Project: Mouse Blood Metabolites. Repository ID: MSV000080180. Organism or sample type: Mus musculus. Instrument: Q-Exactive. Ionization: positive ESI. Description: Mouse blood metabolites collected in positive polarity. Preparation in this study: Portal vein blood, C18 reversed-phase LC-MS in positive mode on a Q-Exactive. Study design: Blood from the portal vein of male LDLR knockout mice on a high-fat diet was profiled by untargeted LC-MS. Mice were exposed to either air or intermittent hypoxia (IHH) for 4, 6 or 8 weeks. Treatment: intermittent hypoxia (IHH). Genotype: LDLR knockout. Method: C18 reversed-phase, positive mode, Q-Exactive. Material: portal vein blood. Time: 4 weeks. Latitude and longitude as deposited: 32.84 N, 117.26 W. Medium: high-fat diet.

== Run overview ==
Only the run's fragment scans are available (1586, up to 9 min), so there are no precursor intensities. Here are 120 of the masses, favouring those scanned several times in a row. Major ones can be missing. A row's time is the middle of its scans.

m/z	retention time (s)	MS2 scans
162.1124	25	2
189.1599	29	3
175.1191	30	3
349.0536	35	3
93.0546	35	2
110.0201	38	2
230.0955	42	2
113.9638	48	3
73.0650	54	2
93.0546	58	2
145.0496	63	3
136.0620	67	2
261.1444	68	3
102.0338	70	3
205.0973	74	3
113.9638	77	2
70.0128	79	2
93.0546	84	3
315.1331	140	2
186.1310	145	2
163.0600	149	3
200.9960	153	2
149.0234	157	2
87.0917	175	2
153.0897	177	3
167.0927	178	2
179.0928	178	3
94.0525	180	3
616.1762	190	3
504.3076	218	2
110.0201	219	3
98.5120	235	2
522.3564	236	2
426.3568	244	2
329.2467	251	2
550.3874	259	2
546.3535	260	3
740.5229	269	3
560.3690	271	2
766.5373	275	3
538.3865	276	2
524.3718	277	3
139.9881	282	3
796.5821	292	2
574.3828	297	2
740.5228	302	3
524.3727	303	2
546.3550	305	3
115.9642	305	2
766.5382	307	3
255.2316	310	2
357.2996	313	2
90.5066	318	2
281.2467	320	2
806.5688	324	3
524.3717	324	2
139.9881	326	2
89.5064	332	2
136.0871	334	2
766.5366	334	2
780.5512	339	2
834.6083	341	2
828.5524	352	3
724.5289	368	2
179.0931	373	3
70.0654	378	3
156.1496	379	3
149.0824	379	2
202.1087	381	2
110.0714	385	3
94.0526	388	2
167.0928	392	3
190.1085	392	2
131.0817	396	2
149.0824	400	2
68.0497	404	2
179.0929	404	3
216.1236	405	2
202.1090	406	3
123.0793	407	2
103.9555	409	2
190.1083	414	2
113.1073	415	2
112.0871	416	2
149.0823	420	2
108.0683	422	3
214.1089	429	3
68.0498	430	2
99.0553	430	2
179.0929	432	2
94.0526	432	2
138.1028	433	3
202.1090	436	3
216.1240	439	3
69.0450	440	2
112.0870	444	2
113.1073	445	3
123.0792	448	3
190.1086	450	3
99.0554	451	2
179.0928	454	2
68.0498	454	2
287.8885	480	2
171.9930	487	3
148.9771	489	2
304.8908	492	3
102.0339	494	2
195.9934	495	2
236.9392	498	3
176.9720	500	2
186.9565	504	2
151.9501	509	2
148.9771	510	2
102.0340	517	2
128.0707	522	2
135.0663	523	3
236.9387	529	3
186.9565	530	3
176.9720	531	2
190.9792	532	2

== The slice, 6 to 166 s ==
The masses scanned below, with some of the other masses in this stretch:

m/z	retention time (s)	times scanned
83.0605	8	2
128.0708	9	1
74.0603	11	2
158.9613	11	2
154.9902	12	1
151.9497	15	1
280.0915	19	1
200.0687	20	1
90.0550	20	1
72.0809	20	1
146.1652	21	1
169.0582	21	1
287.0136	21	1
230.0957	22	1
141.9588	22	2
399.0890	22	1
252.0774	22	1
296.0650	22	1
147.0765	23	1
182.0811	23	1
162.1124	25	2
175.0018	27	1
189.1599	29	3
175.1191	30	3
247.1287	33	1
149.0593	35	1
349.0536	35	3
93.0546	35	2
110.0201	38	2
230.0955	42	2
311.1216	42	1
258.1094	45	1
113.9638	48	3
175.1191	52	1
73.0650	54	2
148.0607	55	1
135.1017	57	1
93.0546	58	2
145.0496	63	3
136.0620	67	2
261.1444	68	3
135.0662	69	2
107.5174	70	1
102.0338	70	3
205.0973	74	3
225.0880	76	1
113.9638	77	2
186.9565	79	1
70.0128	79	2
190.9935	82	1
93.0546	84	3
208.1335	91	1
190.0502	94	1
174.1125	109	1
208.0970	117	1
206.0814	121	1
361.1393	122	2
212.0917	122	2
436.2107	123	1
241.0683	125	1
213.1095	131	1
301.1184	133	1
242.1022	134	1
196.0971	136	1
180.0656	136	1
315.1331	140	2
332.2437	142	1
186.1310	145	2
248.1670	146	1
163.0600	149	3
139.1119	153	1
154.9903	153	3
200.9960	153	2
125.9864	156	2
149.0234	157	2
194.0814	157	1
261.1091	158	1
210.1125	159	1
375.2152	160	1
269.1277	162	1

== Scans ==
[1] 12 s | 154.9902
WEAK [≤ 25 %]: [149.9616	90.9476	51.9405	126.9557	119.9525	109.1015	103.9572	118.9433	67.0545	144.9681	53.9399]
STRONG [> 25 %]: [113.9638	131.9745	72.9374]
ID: Reads as inorganic or metal-containing ion. (p = 0.80)

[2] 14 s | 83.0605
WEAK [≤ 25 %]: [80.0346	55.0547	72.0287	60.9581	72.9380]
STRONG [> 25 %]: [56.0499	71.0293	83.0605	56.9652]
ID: The ion is C4H7N2+. This scan alone may not settle the call.

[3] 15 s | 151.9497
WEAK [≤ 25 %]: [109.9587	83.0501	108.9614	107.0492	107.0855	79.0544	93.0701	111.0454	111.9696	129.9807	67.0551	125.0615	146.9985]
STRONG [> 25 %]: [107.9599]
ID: Reads as inorganic or metal-containing ion. (p = 0.80)

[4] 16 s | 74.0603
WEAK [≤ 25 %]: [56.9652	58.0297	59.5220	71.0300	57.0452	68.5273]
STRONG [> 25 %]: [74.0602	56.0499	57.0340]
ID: Likely formula C3H7NO ([M+H]+, ion C3H8NO+). (p = 0.99).
Assigned peaks:
  m/z 74.0602 C3H8NO+ precursor
  m/z 58.0297 C2H4NO+
  m/z 57.0340 C3H5O+
  m/z 56.0499 C3H6N+
Chance of each structure for C3H7NO [M+H]+:
  Aminoacetone, CC(=O)CN, p=0.39
  Propanamide, CCC(N)=O, p=0.04
  3-Aminopropanal, NCCC=O, p=0.03
  not listed, p=0.54

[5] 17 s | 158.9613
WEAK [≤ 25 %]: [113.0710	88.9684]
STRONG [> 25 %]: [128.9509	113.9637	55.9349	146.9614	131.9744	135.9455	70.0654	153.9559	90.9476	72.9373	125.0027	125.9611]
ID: Reads as salt cluster ion. (p = 0.80)

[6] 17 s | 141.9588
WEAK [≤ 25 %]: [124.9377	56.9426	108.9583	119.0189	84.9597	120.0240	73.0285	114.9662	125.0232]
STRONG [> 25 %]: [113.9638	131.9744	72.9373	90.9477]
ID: Reads as iron adduct ion (FeC3H4NO2+). (p = 0.97)

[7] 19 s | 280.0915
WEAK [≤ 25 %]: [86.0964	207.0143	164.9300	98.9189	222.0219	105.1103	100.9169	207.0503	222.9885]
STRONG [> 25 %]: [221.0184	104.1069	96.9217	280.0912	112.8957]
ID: Neutral losses: C3H9N to 221.0184. Low-mass fragments fit 86.0964 C5H12N+. Often a marker: 86.0964 (leucine or isoleucine immonium); isomers are possible. Formula: undetermined. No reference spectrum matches.

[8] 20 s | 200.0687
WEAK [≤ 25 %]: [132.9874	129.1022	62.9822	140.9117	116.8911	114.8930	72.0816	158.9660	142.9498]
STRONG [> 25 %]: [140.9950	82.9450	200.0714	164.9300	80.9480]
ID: Neutral losses: C3H9N to 140.9950. Low-mass fragments fit 72.0816 C4H10N+. Formula: undetermined. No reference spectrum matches.

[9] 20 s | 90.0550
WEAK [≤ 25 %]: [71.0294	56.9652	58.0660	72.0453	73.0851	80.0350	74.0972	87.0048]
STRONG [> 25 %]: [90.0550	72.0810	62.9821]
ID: Likely formula C3H7NO2 ([M+H]+, ion C3H8NO2+).

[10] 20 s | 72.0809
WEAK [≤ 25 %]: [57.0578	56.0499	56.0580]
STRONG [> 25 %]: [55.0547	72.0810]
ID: The ion is C4H10N+. May be an in-source fragment. (p = 1.00).
Assigned peaks:
  m/z 72.0810 C4H10N+ precursor
  m/z 56.0499 C3H6N+
  m/z 55.0547 C4H7+

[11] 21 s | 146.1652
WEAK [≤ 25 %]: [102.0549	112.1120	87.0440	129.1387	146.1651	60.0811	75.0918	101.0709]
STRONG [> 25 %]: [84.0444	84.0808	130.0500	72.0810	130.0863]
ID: The ion is C7H20N3+. Some main peaks are unassigned, so the spectrum may be mixed.

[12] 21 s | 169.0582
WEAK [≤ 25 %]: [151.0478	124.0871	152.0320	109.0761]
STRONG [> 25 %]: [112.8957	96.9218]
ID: Best ion formula, uncertain: C5H10N2NaO3+. This scan alone may not settle the call. Some main peaks are unassigned, so the spectrum may be mixed.

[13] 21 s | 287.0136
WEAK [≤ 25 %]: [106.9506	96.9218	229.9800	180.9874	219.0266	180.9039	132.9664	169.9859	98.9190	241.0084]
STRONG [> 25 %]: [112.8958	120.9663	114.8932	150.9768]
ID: Reads as inorganic or metal-containing ion. (p = 0.80)

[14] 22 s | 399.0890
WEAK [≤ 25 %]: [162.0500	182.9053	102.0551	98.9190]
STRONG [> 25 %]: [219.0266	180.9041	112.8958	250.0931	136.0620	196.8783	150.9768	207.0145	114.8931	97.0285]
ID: Neutral losses: C6H12O6 to 219.0266. Low-mass fragments fit 102.0551 C4H8NO2+. Formula: undetermined. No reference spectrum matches.

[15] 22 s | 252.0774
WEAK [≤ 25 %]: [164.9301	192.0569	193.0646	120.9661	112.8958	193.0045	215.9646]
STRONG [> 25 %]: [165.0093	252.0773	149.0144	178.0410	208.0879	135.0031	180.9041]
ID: Likely Ergothioneine, C[N+](C)(C)C(Cc1cnc([S-])[nH]1)C(=O)O (C9H15N3O2S, [M+Na]+). (p = 0.72). Likely class: Carboxylic acids and derivatives. This ion alone may not settle the call.
Assigned peaks:
  m/z 252.0773 C9H15N3NaO2S+ precursor
  m/z 208.0879 C8H15N3NaS+
  m/z 193.0045 C6H6N2NaO2S+
  m/z 192.0569 C7H11N3NaS+
  m/z 178.0410 C6H9N3NaS+
  m/z 165.0093 C5H6N2NaOS+
  m/z 149.0144 C5H6N2NaS+
  m/z 135.0031 C3H2N3NaO2+•

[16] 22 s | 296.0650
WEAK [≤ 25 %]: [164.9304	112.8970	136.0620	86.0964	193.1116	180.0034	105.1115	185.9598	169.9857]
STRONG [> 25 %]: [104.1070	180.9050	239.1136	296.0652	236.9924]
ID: Neutral losses: C3H9N to 236.9924. Low-mass fragments fit 104.1070 C5H14NO+, 86.0964 C5H12N+. Often a marker: 104.1070 (choline); isomers are possible. Formula: undetermined. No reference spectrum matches.

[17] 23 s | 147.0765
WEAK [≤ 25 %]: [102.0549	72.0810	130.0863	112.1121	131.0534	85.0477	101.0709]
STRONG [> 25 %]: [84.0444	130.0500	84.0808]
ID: Likely Glutamine, NC(=O)CCC(N)C(=O)O (C5H10N2O3, [M+H]+). (p = 0.89). Likely class: Carboxylic acids and derivatives.
Assigned peaks:
  m/z 130.0500 C5H8NO3+
  m/z 102.0549 C4H8NO2+
  m/z 84.0444 C4H6NO+
  m/z 72.0810 C4H10N+
Chance of each structure for C5H10N2O3 [M+H]+:
  Glutamine, NC(=O)CCC(N)C(=O)O, p=0.89
  not listed, p=0.11

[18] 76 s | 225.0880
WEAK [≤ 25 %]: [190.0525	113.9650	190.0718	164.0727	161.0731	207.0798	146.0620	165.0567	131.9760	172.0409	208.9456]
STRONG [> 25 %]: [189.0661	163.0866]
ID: Neutral losses: 2 H2O to 189.0661. Tentative formulas, best first: C10H13N2O4+, score 0.47. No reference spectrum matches.

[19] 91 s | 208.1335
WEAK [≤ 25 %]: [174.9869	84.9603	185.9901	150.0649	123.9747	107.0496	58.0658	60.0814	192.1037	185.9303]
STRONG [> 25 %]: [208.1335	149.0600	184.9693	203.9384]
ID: Best ion formula, uncertain: C12H18NO2+.

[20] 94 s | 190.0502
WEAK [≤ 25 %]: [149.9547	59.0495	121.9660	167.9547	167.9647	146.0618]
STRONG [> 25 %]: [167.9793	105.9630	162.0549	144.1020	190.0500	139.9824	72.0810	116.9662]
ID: Best ion formula, uncertain: C10H8NO3+. This spectrum alone may not be enough to confirm it. Some main peaks are unassigned, so the spectrum may be mixed.

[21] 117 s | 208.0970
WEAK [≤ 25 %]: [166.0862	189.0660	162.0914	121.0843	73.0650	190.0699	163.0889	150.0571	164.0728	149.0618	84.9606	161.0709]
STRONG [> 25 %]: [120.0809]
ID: Likely N-acetylphenylalanine, CC(=O)NC(Cc1ccccc1)C(=O)O (C11H13NO3, [M+H]+). (p = 0.85). Likely class: Carboxylic acids and derivatives.
Assigned peaks:
  m/z 166.0862 C9H12NO2+
  m/z 162.0914 C10H12NO+
  m/z 120.0809 C8H10N+ phenylalanine immonium
  m/z 73.0650 C4H9O+
Chance of each structure for C11H13NO3 [M+H]+:
  N-acetylphenylalanine, CC(=O)NC(Cc1ccccc1)C(=O)O, p=0.85
  not listed, p=0.15

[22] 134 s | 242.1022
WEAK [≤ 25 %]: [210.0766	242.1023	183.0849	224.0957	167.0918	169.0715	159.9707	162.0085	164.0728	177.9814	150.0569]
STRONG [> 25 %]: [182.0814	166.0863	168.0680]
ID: Neutral losses: CH4O to 210.0766, C2H4O2 to 182.0814. Formula: undetermined. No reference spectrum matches.

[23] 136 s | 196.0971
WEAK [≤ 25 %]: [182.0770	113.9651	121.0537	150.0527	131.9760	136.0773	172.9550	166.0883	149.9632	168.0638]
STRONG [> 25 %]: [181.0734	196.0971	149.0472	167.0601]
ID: Likely formula C10H13NO3 ([M+H]+, ion C10H14NO3+). (p = 0.82). Likely class: Benzene and substituted derivatives.
Assigned peaks:
  m/z 196.0971 C10H14NO3+ precursor
  m/z 181.0734 C9H11NO3+•
  m/z 149.0472 C8H7NO2+•

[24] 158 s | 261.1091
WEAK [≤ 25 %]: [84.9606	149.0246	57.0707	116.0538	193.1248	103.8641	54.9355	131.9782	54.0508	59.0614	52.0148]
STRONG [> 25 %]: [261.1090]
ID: The ion is C13H18NaO4+. This ion alone may not settle the call.

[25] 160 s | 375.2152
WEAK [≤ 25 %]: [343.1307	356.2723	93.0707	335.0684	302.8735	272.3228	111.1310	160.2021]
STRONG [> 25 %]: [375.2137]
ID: Best ion formula, uncertain: C20H32NaO5+. This scan alone may not settle the call.

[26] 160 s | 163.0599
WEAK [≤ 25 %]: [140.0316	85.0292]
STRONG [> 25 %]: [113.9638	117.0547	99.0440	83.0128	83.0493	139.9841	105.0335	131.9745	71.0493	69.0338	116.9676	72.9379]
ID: The ion is C6H11O5+.

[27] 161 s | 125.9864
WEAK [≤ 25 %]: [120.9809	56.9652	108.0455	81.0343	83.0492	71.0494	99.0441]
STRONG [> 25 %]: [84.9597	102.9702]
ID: Reads as calcium adduct ion (CaC3H4NO2+). (p = 0.65)

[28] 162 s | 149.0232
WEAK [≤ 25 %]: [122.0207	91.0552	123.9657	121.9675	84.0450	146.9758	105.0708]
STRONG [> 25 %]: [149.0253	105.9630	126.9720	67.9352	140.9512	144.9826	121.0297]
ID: Reads as inorganic or metal-containing ion. (p = 0.80)

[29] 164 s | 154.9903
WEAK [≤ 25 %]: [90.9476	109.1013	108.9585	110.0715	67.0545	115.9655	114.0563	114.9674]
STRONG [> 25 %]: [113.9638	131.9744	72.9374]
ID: Reads as inorganic or metal-containing ion. (p = 0.80)

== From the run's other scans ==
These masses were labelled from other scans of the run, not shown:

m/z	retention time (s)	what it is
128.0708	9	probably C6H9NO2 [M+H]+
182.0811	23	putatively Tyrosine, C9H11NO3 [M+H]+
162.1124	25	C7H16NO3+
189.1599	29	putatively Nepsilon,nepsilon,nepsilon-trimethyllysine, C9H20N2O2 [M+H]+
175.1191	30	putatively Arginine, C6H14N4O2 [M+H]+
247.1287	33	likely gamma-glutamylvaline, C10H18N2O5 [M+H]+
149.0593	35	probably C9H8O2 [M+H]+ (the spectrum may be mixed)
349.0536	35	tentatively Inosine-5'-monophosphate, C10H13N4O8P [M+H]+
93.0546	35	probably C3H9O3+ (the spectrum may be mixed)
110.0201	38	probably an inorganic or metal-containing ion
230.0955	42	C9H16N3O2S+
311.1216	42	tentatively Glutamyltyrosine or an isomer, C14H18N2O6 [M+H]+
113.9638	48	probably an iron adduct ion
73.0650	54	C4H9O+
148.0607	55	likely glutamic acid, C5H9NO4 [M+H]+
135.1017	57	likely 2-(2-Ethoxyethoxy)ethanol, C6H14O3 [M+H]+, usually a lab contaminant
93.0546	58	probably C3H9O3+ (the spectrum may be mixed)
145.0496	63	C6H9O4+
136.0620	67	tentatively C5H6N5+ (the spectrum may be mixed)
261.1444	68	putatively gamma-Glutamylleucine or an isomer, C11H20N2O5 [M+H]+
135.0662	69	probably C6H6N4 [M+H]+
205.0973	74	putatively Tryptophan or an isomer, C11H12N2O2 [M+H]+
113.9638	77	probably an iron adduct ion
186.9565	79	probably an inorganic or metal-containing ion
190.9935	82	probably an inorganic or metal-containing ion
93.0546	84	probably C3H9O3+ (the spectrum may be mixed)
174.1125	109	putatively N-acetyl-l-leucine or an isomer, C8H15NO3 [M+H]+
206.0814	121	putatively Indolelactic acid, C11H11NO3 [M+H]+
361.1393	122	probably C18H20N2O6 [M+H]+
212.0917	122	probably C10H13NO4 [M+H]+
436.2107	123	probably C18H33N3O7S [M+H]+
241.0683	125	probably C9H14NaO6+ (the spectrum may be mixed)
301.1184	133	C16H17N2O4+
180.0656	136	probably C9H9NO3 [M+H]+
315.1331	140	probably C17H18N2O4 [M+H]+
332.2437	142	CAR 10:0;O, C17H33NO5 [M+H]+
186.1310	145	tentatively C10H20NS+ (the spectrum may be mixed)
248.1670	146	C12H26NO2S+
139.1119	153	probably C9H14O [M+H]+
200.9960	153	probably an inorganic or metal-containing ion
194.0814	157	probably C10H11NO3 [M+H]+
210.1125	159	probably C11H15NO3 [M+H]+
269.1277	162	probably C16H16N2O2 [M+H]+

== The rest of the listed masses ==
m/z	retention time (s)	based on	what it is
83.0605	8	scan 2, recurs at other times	probably C4H7N2+ (perhaps background, or a peak's tail)
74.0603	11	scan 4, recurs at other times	probably C3H7NO [M+H]+ (perhaps background, or a peak's tail)
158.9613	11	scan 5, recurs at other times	probably a salt cluster ion (perhaps background, or a peak's tail)
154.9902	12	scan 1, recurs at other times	probably an inorganic or metal-containing ion (perhaps background, or a peak's tail)
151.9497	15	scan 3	probably an inorganic or metal-containing ion
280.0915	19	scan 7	no label
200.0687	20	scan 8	no label
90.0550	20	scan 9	probably C3H7NO2 [M+H]+
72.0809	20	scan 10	C4H10N+
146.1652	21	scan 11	probably C7H20N3+ (the spectrum may be mixed)
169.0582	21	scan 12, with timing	probably [M+Na]+ of the molecule that gives 147.0765 (likely Glutamine)
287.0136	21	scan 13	probably an inorganic or metal-containing ion
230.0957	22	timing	probably [M+H]+ of the molecule that gives 252.0774 (likely Ergothioneine)
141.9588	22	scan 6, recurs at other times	probably an iron adduct ion (perhaps background, or a peak's tail)
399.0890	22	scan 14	no label
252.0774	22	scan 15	likely Ergothioneine, C9H15N3O2S [M+Na]+
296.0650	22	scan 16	no label
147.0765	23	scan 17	likely Glutamine, C5H10N2O3 [M+H]+
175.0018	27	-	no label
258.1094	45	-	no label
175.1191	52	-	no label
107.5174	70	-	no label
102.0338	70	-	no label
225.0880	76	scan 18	no label
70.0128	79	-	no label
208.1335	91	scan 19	tentatively C12H18NO2+
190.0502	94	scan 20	tentatively C10H8NO3+ (the spectrum may be mixed)
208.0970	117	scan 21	likely N-acetylphenylalanine, C11H13NO3 [M+H]+
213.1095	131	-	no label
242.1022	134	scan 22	no label
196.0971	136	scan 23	probably C10H13NO3 [M+H]+
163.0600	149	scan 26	probably C6H11O5+
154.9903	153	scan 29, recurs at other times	probably an inorganic or metal-containing ion (perhaps background, or a peak's tail)
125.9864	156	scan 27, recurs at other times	probably a calcium adduct ion (perhaps background, or a peak's tail)
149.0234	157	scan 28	probably an inorganic or metal-containing ion
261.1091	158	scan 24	probably C13H18NaO4+
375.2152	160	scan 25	tentatively C20H32NaO5+

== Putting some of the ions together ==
- At 22 s, 2 masses probably come from one molecule, likely Ergothioneine (C9H15N3O2S): 252.0774 [M+Na]+ and 230.0957 [M+H]+.
- At 23 s, 2 masses probably come from one molecule, likely Glutamine (C5H10N2O3): 147.0765 [M+H]+ and 169.0582 [M+Na]+.